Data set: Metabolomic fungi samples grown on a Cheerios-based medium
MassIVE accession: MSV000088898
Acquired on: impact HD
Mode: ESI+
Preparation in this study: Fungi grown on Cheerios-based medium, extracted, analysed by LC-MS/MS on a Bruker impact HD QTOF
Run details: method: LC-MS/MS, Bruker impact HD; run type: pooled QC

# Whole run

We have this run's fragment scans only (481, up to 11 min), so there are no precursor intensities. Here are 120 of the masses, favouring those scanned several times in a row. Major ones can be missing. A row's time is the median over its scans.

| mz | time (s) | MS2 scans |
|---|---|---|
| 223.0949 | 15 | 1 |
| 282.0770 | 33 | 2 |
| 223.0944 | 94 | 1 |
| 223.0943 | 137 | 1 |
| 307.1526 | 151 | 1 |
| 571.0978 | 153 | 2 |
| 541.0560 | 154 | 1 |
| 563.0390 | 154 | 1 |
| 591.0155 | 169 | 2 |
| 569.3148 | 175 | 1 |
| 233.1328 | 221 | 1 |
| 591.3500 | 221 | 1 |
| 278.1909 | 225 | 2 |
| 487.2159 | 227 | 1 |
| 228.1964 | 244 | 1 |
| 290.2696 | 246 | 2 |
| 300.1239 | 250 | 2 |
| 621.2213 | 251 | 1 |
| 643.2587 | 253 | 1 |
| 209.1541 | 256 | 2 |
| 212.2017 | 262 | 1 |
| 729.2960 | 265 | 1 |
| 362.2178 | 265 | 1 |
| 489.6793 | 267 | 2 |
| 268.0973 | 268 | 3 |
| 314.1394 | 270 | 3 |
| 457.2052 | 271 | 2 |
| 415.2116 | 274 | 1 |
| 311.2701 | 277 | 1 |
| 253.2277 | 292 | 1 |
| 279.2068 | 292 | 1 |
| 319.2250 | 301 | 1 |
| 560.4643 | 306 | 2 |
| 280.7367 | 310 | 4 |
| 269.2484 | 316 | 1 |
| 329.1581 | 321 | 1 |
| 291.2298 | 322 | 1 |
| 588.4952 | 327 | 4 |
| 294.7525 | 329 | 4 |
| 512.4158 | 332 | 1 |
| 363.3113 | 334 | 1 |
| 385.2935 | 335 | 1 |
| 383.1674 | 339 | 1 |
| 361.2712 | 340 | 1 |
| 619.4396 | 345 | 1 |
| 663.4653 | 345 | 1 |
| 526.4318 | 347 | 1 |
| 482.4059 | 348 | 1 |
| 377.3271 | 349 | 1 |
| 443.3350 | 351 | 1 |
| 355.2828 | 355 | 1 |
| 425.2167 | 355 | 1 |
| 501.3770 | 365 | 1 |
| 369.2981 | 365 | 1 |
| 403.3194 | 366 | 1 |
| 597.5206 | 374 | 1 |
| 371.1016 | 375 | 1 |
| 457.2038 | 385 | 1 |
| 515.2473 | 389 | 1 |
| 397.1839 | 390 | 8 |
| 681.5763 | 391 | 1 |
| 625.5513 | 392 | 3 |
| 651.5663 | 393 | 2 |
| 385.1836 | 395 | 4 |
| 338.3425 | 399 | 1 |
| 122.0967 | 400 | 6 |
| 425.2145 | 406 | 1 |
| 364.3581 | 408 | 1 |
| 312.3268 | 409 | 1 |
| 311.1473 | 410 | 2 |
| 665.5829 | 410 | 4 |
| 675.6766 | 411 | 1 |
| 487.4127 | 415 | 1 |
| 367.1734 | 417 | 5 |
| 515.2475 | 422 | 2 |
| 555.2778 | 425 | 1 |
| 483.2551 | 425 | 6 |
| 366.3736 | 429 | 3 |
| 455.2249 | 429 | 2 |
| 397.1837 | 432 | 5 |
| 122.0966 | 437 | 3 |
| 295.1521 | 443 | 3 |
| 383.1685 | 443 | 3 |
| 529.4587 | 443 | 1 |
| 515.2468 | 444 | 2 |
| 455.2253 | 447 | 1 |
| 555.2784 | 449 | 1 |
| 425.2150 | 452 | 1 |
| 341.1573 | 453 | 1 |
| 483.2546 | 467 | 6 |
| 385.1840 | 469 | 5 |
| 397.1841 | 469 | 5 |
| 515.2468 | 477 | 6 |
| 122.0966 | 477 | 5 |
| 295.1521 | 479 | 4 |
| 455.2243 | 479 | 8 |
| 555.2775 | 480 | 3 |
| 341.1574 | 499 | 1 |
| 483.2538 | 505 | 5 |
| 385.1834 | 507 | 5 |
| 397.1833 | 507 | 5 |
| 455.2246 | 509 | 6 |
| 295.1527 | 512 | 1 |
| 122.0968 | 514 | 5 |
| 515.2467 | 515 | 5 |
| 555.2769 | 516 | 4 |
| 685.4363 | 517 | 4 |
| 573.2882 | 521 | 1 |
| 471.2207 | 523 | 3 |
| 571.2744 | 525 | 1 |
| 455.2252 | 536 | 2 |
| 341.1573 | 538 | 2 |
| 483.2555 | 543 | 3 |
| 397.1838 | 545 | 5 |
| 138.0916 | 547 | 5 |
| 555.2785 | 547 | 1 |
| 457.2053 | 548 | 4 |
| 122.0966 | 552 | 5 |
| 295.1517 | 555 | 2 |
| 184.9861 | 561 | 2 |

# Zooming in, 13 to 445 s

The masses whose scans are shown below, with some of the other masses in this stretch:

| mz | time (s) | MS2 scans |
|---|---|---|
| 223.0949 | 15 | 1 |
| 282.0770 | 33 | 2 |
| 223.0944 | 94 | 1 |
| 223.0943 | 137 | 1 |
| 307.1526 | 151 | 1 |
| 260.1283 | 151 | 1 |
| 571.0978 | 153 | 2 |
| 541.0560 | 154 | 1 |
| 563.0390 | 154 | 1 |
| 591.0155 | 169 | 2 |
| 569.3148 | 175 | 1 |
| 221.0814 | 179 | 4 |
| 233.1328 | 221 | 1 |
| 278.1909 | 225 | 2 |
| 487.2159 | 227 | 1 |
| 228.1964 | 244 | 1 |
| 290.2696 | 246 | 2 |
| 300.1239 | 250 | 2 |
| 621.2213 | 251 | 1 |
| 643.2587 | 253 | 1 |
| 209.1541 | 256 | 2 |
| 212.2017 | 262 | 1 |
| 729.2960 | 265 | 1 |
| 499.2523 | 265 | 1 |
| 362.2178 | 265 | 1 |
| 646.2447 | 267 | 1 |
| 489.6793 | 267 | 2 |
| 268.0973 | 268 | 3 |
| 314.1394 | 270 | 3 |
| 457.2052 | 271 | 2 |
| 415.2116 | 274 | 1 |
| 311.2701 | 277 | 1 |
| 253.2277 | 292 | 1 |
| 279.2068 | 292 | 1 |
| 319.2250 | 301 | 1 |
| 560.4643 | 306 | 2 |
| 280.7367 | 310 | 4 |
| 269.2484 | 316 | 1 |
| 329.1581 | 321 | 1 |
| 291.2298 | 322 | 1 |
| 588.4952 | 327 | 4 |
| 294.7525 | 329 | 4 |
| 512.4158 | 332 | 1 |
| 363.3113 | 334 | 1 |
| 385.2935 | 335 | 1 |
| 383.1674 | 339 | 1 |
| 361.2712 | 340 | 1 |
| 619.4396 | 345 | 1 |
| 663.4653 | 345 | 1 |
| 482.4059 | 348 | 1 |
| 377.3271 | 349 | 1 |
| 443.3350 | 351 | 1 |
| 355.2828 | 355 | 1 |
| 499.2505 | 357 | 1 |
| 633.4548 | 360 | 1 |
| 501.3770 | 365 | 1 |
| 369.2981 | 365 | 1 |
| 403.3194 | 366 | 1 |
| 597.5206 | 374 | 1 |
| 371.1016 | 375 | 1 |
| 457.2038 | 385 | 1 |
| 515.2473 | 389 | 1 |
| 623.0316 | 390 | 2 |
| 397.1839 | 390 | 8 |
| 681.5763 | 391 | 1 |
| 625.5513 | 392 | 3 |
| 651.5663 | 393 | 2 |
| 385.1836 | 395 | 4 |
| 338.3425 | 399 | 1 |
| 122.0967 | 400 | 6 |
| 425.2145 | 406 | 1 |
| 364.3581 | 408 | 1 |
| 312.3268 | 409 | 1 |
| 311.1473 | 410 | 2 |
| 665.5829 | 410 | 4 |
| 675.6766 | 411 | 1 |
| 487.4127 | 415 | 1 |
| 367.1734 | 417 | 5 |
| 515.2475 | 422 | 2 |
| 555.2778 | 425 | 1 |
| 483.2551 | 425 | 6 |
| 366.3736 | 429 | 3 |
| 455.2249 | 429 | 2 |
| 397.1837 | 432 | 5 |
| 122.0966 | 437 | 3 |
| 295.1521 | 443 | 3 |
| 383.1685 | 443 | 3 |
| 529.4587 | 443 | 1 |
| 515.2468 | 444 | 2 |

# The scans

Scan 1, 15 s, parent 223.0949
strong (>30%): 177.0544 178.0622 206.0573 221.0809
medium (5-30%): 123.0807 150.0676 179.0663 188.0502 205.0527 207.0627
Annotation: Ion formula probably C12H15O4+. This spectrum alone may not be enough to confirm it.

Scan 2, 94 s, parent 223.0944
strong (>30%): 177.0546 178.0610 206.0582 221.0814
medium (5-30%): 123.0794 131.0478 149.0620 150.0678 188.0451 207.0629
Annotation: Ion formula probably C12H15O4+. This spectrum alone may not be enough to confirm it.

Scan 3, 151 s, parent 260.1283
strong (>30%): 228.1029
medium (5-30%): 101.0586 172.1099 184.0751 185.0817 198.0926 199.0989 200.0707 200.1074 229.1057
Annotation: Ion C15H18NO3+, likely [M+H]+ of C15H17NO3; structure open. Estimated probability 0.89.
Peak assignments: m/z 101.0586 C5H9O2+; m/z 184.0751 C12H10NO+ (C3H8O2 lost); m/z 200.0707 C12H10NO2+ (C3H8O lost); m/z 200.1074 C13H14NO+ (C2H4O2 lost); m/z 228.1029 C14H14NO2+ (CH4O lost)

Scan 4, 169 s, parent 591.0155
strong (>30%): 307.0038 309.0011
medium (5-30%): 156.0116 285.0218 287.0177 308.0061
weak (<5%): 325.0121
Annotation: Composition C20H18Cl2N8NaO4S2+; not identified further.

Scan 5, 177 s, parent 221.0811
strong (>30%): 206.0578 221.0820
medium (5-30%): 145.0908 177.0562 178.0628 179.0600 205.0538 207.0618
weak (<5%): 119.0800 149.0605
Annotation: Ion C12H13O4+, likely [M+H]+ of C12H12O4; structure open. A better scan would help confirm this. Estimated probability 0.83.
Peak assignments: m/z 149.0605 C9H9O2+ (C3H4O2 lost); m/z 221.0820 C12H13O4+ precursor

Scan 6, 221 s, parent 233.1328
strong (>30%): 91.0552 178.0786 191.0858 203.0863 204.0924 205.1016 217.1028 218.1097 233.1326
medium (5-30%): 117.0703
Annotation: Composition C18H17+; not identified further. Estimated probability 1.00. Class: Dibenzocycloheptenes.
Peak assignments: m/z 91.0552 C7H7+; m/z 117.0703 C9H9+; m/z 191.0858 C15H11+ (C3H6 lost); m/z 203.0863 C16H11+ (C2H6 lost); m/z 205.1016 C16H13+ (C2H4 lost); m/z 233.1326 C18H17+ precursor

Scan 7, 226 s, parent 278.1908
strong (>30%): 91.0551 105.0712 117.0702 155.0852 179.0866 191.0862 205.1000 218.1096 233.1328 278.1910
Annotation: Composition C20H24N+; not identified further. Estimated probability 1.00. Class: Dibenzocycloheptenes.
Peak assignments: m/z 91.0551 C7H7+; m/z 117.0702 C9H9+; m/z 155.0852 C12H11+; m/z 191.0862 C15H11+ (C5H13N lost); m/z 205.1000 C16H13+ (C4H11N lost); m/z 233.1328 C18H17+ (C2H7N lost); m/z 278.1910 C20H24N+ precursor

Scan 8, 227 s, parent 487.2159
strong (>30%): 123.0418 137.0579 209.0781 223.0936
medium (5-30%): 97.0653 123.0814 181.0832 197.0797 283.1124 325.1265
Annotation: Fragments with one fitting formula: 97.0653 C6H9O+. Formula candidates: C21H36NaO11+ 0.09.

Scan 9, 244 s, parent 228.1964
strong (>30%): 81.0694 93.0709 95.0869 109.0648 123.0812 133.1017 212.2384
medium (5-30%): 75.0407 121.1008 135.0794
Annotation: Composition C13H26NO2+; not identified further.

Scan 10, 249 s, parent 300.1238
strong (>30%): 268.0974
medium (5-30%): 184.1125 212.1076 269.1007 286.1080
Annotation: Ion C17H18NO4+, likely [M+H]+ of C17H17NO4; structure open. Estimated probability 1.00. Class: Coumarins and derivatives.
Ranked candidates for C17H17NO4 [M+H]+: 20% COC(=O)c1cc2cc3c4c(c2oc1=O)CCCN4CCC3 (in silico); 80% other
Peak assignments: m/z 184.1125 C13H14N+; m/z 212.1076 C14H14NO+ (C3H4O3 lost); m/z 268.0974 C16H14NO3+ (CH4O lost); m/z 286.1080 C16H16NO4+ (CH2 lost)

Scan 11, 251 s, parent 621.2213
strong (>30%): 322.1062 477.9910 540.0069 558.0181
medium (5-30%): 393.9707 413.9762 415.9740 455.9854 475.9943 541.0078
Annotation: Comes out with scan 10, and the two masses fit one molecule, C17H17NO4, as [M+H]+ there and [2M+Na]+ here. That would make the ion C34H34N2NaO8+.

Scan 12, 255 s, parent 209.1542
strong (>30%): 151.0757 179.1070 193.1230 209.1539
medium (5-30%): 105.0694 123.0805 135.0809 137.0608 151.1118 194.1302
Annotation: Ion C13H21O2+, likely [M+H]+ of C13H20O2; structure open. Estimated probability 0.95. Class: Pyrans.
Peak assignments: m/z 105.0694 C8H9+; m/z 135.0809 C9H11O+ (C4H10O lost); m/z 151.0757 C9H11O2+ (C4H10 lost); m/z 151.1118 C10H15O+ (C3H6O lost); m/z 179.1070 C11H15O2+ (C2H6 lost); m/z 193.1230 C12H17O2+ (CH4 lost); m/z 209.1539 C13H21O2+ precursor

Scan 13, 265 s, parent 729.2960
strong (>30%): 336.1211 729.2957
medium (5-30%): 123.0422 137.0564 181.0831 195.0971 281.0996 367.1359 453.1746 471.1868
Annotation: Ion C32H50NaO17+, likely [M+Na]+ of C32H50O17; structure open. A better scan would help confirm this. Estimated probability 0.76.
Ranked candidates for C32H50O17 [M+Na]+: 17% CC(O)CC(=O)OC(C)CC(=O)OC(C)CC(=O)OC(C)CC(=O)OC(C)CC(=O)OC(C)CC(=O)OC(C)CC(=O)OC(C)CC(=O)O (in silico); 83% other
Peak assignments: m/z 471.1868 C22H31O11+; m/z 729.2957 C32H50NaO17+ precursor

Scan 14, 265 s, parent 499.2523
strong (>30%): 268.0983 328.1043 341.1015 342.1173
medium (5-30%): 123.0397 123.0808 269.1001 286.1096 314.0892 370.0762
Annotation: Not annotated.

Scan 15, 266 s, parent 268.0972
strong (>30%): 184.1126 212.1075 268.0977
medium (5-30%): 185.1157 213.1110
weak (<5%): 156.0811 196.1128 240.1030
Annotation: Composition C16H14NO3+; not identified further. Estimated probability 0.99. Class: Coumarins and derivatives. Possibly formed in the source.
Peak assignments: m/z 184.1126 C13H14N+ (C3O3 lost); m/z 196.1128 C14H14N+ (C2O3 lost); m/z 212.1075 C14H14NO+ (C2O2 lost); m/z 268.0977 C16H14NO3+ precursor

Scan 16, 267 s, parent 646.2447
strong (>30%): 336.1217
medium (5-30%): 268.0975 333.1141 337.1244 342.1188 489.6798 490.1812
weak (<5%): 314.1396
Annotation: Formula candidates: C27H40N3O15+ 0.08.

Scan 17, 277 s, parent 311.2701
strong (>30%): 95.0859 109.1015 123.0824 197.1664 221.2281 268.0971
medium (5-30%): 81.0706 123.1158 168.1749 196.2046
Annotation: Fragments with one fitting formula: 168.1749 C11H22N+, 109.1015 C8H13+, 95.0859 C7H11+, 81.0706 C6H9+.

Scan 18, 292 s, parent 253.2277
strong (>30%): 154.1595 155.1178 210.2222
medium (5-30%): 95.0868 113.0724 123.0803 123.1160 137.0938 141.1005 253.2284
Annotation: Ion formula probably C15H29N2O+. This spectrum alone may not be enough to confirm it. Estimated probability 0.63.
Peak assignments: m/z 123.1160 C9H15+; m/z 154.1595 C10H20N+ (C5H9NO lost); m/z 155.1178 C8H15N2O+ (C7H14 lost); m/z 210.2222 C14H28N+ (HNCO lost); m/z 253.2284 C15H29N2O+ precursor

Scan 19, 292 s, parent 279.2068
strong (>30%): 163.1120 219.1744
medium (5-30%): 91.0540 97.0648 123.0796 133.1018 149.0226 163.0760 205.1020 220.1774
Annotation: Ion C16H27N2O2+, likely [M+H]+ of C16H26N2O2; structure open. Estimated probability 0.81.
Peak assignments: m/z 91.0540 C7H7+; m/z 97.0648 C6H9O+; m/z 133.1018 C10H13+; m/z 163.0760 C10H11O2+; m/z 163.1120 C11H15O+; m/z 219.1744 C15H23O+ (CH4N2O lost)

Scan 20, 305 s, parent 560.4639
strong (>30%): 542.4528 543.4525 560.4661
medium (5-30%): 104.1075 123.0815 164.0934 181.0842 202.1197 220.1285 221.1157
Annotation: Precursor loses H2O to 542.4528. Fragments with one fitting formula: 104.1075 C5H14NO+.

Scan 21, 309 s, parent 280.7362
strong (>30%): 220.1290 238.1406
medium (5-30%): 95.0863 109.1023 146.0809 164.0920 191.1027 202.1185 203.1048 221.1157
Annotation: No confident match or formula.

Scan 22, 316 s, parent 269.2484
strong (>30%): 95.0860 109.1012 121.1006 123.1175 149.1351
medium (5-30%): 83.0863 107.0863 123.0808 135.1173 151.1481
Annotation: Ion C17H33O2+, likely [M+H]+ of C17H32O2; structure open. Estimated probability 0.78.
Peak assignments: m/z 83.0863 C6H11+; m/z 95.0860 C7H11+; m/z 107.0863 C8H11+; m/z 109.1012 C8H13+; m/z 121.1006 C9H13+; m/z 123.1175 C9H15+; m/z 135.1173 C10H15+; m/z 151.1481 C11H19+

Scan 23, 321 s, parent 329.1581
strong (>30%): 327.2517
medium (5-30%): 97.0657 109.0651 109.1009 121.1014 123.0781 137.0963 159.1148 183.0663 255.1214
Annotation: Fragments with one fitting formula: 121.1014 C9H13+, 109.1009 C8H13+, 97.0657 C6H9O+.

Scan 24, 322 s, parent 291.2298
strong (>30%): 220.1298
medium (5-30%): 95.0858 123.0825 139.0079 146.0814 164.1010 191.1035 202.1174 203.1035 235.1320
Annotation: Fragments with one fitting formula: 146.0814 C6H12NO3+, 95.0858 C7H11+.

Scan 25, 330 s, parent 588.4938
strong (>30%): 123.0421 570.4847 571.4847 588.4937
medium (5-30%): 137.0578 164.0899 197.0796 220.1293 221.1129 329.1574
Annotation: Precursor loses H2O to 570.4847.

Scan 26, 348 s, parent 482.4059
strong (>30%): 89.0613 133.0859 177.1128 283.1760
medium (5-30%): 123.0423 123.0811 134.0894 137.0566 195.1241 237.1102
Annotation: Ion formula probably C25H56NO7+. This spectrum alone may not be enough to confirm it. Estimated probability 0.68.
Ranked candidates for C25H52O7 [M+NH4]+: 16% CCCCCCCCCCCCCOCCOCCOCCOCCOCCOCCO; 3% CCCCCCCCCCCC(C)OCCOCCOCCOCCOCCOCCO (in silico); 81% other
Peak assignments: m/z 283.1760 C12H27O7+

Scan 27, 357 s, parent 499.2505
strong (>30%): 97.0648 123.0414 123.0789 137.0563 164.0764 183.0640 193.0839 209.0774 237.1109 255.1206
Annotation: Not annotated.

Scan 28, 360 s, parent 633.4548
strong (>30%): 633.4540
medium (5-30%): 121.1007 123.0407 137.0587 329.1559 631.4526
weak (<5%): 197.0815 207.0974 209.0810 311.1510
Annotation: Fragments with one fitting formula: 121.1007 C9H13+.

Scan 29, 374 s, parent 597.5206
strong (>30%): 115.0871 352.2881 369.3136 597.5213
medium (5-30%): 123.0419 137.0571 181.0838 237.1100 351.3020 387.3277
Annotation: Fragments with one fitting formula: 115.0871 C5H11N2O+.

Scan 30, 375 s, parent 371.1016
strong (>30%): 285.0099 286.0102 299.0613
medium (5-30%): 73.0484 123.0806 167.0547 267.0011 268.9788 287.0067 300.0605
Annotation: Reads as siloxane background ion. Estimated probability 0.95.

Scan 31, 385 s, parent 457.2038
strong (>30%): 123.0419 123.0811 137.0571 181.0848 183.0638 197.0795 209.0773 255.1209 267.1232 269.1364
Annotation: Formula candidates: C20H34NaO10+ 0.08.

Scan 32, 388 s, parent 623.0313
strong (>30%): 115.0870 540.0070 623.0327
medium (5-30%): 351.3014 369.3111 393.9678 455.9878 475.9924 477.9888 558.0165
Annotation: Fragments with one fitting formula: 115.0870 C5H11N2O+.

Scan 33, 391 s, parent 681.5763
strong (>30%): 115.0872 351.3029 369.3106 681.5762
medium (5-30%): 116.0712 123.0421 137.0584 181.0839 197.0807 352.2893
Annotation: Ion formula probably C40H77N2O6+. Estimated probability 0.65.
Ranked candidates for C40H76N2O6 [M+H]+: 38% CCCCCCCCCCCCCC(CC(=O)NC(CCCN)C(=O)O)OC(=O)C(O)CCCCCCCCC1CC1CCCCCC; 18% CCCCCCCCCCCCCC(CC(=O)NC(CCCN)C(=O)O)OC(=O)CC(O)CCCCCCCC1CC1CCCCCC; 44% other
Peak assignments: m/z 115.0872 C5H11N2O+; m/z 116.0712 C5H10NO2+; m/z 351.3029 C26H39+; m/z 369.3106 C21H41N2O3+; m/z 681.5762 C40H77N2O6+ precursor

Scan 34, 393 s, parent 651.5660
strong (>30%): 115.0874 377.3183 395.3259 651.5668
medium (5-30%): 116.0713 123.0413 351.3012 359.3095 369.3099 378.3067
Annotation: Ion formula probably C39H75N2O5+. Estimated probability 0.67.
Ranked candidates for C39H74N2O5 [M+H]+: 15% CCCCCCCCC=CCCCCCC(CC(=O)NC(CCCN)C(=O)O)OC(=O)CCCCCCCCCCCCCCC (in silico); 85% other
Peak assignments: m/z 115.0874 C5H11N2O+; m/z 116.0713 C5H10NO2+; m/z 369.3099 C21H41N2O3+; m/z 377.3183 C23H41N2O2+; m/z 395.3259 C23H43N2O3+; m/z 651.5668 C39H75N2O5+ precursor

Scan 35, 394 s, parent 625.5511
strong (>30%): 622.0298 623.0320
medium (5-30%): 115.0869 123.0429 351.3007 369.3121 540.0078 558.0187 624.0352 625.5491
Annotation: Composition C37H73N2O5+; not identified further. Much of the strong signal is not assigned to this ion.

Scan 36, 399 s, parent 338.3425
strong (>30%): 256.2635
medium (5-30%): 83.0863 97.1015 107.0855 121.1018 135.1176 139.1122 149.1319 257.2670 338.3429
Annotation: Ion C22H44NO+, likely [M+H]+ of C22H43NO; structure open. Estimated probability 0.78.
Ranked candidates for C22H43NO [M+H]+: 41% N-cyclohexylhexadecanamide, CCCCCCCCCCCCCCCC(=O)NC1CCCCC1; 59% other
Peak assignments: m/z 83.0863 C6H11+; m/z 97.1015 C7H13+; m/z 107.0855 C8H11+; m/z 121.1018 C9H13+; m/z 135.1176 C10H15+; m/z 139.1122 C9H15O+; m/z 149.1319 C11H17+; m/z 256.2635 C16H34NO+ (C6H10 lost); m/z 338.3429 C22H44NO+ precursor

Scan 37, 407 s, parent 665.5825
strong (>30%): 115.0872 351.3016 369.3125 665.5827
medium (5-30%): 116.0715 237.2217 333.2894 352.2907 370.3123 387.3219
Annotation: Ion C40H77N2O5+, likely [M+H]+ of C40H76N2O5; structure open. Estimated probability 0.92. Class: Carboxylic acids and derivatives.
Ranked candidates for C40H76N2O5 [M+H]+: 47% CCCCCCCCCCCCCC(CC(=O)NC(CCCN)C(=O)O)OC(=O)CCCCCCCCCC1CC1CCCCCC; 12% CCCCCCCCCC=CCCCCCCCC(=O)OC(CCCCCCCC)CCCCCCC(=O)NC(CCCN)C(=O)O; 3% CCCCCCC=CCCCCCCCC(=O)OC(CCCCCCCCCC)CCCCCCCC(=O)NC(CCCN)C(=O)O; 38% other
Peak assignments: m/z 115.0872 C5H11N2O+; m/z 116.0715 C5H10NO2+; m/z 237.2217 C16H29O+; m/z 333.2894 C21H37N2O+; m/z 369.3125 C21H41N2O3+; m/z 387.3219 C21H43N2O4+; m/z 665.5827 C40H77N2O5+ precursor

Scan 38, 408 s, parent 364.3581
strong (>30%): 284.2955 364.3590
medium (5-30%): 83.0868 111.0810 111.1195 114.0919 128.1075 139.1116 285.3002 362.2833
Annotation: Ion formula probably C24H46NO+. Estimated probability 0.59.
Peak assignments: m/z 111.0810 C7H11O+; m/z 114.0919 C6H12NO+; m/z 128.1075 C7H14NO+; m/z 139.1116 C9H15O+; m/z 284.2955 C18H38NO+ (C6H8 lost); m/z 364.3590 C24H46NO+ precursor

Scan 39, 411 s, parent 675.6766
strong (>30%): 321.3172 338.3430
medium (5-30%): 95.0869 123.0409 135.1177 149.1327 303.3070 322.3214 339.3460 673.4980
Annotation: Composition C44H87N2O2+; not identified further. Estimated probability 0.99. Class: Fatty Acyls.
Peak assignments: m/z 135.1177 C10H15+; m/z 149.1327 C11H17+; m/z 338.3430 C22H44NO+

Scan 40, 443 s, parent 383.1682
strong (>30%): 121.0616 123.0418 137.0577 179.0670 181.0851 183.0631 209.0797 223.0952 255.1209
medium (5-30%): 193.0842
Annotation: Ion C17H28NaO8+, likely [M+Na]+ of C17H28O8; structure open. Estimated probability 0.86.
Peak assignments: m/z 121.0616 C6H10NaO+; m/z 183.0631 C7H12NaO4+

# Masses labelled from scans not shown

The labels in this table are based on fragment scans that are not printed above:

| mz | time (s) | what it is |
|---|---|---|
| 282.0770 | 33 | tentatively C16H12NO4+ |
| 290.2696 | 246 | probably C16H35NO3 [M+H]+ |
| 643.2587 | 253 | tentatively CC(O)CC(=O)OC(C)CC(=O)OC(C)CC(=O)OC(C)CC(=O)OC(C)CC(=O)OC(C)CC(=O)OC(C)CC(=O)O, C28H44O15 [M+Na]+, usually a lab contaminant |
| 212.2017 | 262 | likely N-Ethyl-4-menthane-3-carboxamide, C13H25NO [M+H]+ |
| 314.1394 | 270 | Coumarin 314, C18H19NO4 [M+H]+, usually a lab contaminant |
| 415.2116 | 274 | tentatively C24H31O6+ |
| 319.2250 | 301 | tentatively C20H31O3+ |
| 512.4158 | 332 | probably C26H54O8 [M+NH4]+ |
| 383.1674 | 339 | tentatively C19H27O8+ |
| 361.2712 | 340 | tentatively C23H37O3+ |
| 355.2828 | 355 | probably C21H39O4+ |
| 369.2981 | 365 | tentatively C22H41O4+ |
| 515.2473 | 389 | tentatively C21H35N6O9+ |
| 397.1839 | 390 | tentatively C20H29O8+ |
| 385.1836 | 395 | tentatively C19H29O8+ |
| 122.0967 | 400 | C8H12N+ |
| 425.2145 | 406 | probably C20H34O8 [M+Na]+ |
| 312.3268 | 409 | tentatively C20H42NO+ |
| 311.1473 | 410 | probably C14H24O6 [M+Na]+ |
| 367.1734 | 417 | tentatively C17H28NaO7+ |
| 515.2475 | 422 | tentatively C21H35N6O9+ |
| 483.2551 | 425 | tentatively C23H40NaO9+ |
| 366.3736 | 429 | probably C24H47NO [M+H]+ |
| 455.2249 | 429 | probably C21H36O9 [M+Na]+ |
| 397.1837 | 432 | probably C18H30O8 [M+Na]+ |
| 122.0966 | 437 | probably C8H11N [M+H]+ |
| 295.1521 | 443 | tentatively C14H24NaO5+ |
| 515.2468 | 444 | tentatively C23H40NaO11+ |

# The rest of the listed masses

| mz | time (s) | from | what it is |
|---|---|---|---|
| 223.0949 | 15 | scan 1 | tentatively C12H15O4+ |
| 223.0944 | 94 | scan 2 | tentatively C12H15O4+ |
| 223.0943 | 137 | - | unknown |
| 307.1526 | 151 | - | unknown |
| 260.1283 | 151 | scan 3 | probably C15H17NO3 [M+H]+ |
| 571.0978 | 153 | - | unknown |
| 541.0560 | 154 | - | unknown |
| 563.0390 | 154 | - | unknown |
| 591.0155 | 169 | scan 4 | probably C20H18Cl2N8NaO4S2+ |
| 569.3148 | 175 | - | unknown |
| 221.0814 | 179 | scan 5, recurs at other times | probably C12H12O4 [M+H]+ (perhaps background, or a peak's tail) |
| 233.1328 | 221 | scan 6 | C18H17+ |
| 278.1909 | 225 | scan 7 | C20H24N+ |
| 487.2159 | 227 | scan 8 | unknown |
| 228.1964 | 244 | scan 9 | probably C13H26NO2+ |
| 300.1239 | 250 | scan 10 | probably C17H17NO4 [M+H]+ |
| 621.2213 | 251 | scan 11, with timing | probably [2M+Na]+ of the molecule that gives 300.1239 (C17H17NO4) |
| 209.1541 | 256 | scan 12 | probably C13H20O2 [M+H]+ |
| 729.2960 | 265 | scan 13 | probably C32H50O17 [M+Na]+ |
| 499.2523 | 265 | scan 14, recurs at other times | unknown (perhaps background, or a peak's tail) |
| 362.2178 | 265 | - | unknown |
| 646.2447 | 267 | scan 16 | unknown |
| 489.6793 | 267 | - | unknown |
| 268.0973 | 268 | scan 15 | C16H14NO3+ |
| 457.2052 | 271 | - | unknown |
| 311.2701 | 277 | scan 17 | unknown |
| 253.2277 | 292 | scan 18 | tentatively C15H29N2O+ |
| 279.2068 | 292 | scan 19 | probably C16H26N2O2 [M+H]+ |
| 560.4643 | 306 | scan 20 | unknown |
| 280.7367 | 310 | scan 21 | unknown |
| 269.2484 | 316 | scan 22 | probably C17H32O2 [M+H]+ |
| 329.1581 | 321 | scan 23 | unknown |
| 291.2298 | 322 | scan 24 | unknown |
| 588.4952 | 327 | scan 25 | unknown |
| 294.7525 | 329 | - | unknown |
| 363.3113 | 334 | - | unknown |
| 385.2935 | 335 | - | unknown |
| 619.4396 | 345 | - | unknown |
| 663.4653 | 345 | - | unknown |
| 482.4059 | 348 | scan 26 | tentatively C25H56NO7+ |
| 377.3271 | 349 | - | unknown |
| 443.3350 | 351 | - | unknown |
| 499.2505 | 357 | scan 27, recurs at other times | unknown (perhaps background, or a peak's tail) |
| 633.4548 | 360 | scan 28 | unknown |
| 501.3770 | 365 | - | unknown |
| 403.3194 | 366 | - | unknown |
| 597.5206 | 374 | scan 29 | unknown |
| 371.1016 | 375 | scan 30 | probably a siloxane background ion |
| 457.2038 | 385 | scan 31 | unknown |
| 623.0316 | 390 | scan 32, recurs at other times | unknown (perhaps background, or a peak's tail) |
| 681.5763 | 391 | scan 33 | tentatively C40H77N2O6+ |
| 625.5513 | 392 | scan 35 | probably C37H73N2O5+ (the spectrum may be mixed) |
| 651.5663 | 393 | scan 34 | tentatively C39H75N2O5+ |
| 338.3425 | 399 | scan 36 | probably C22H43NO [M+H]+ |
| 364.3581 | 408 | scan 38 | tentatively C24H46NO+ |
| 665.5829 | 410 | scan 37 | probably C40H76N2O5 [M+H]+ |
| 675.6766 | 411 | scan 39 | C44H87N2O2+ |
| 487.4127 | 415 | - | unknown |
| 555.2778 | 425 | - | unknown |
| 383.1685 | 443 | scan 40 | probably C17H28O8 [M+Na]+ |
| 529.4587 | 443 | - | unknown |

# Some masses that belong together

- At 250 s, 2 masses probably come from one molecule, C17H17NO4: 300.1239 [M+H]+ and 621.2213 [2M+Na]+.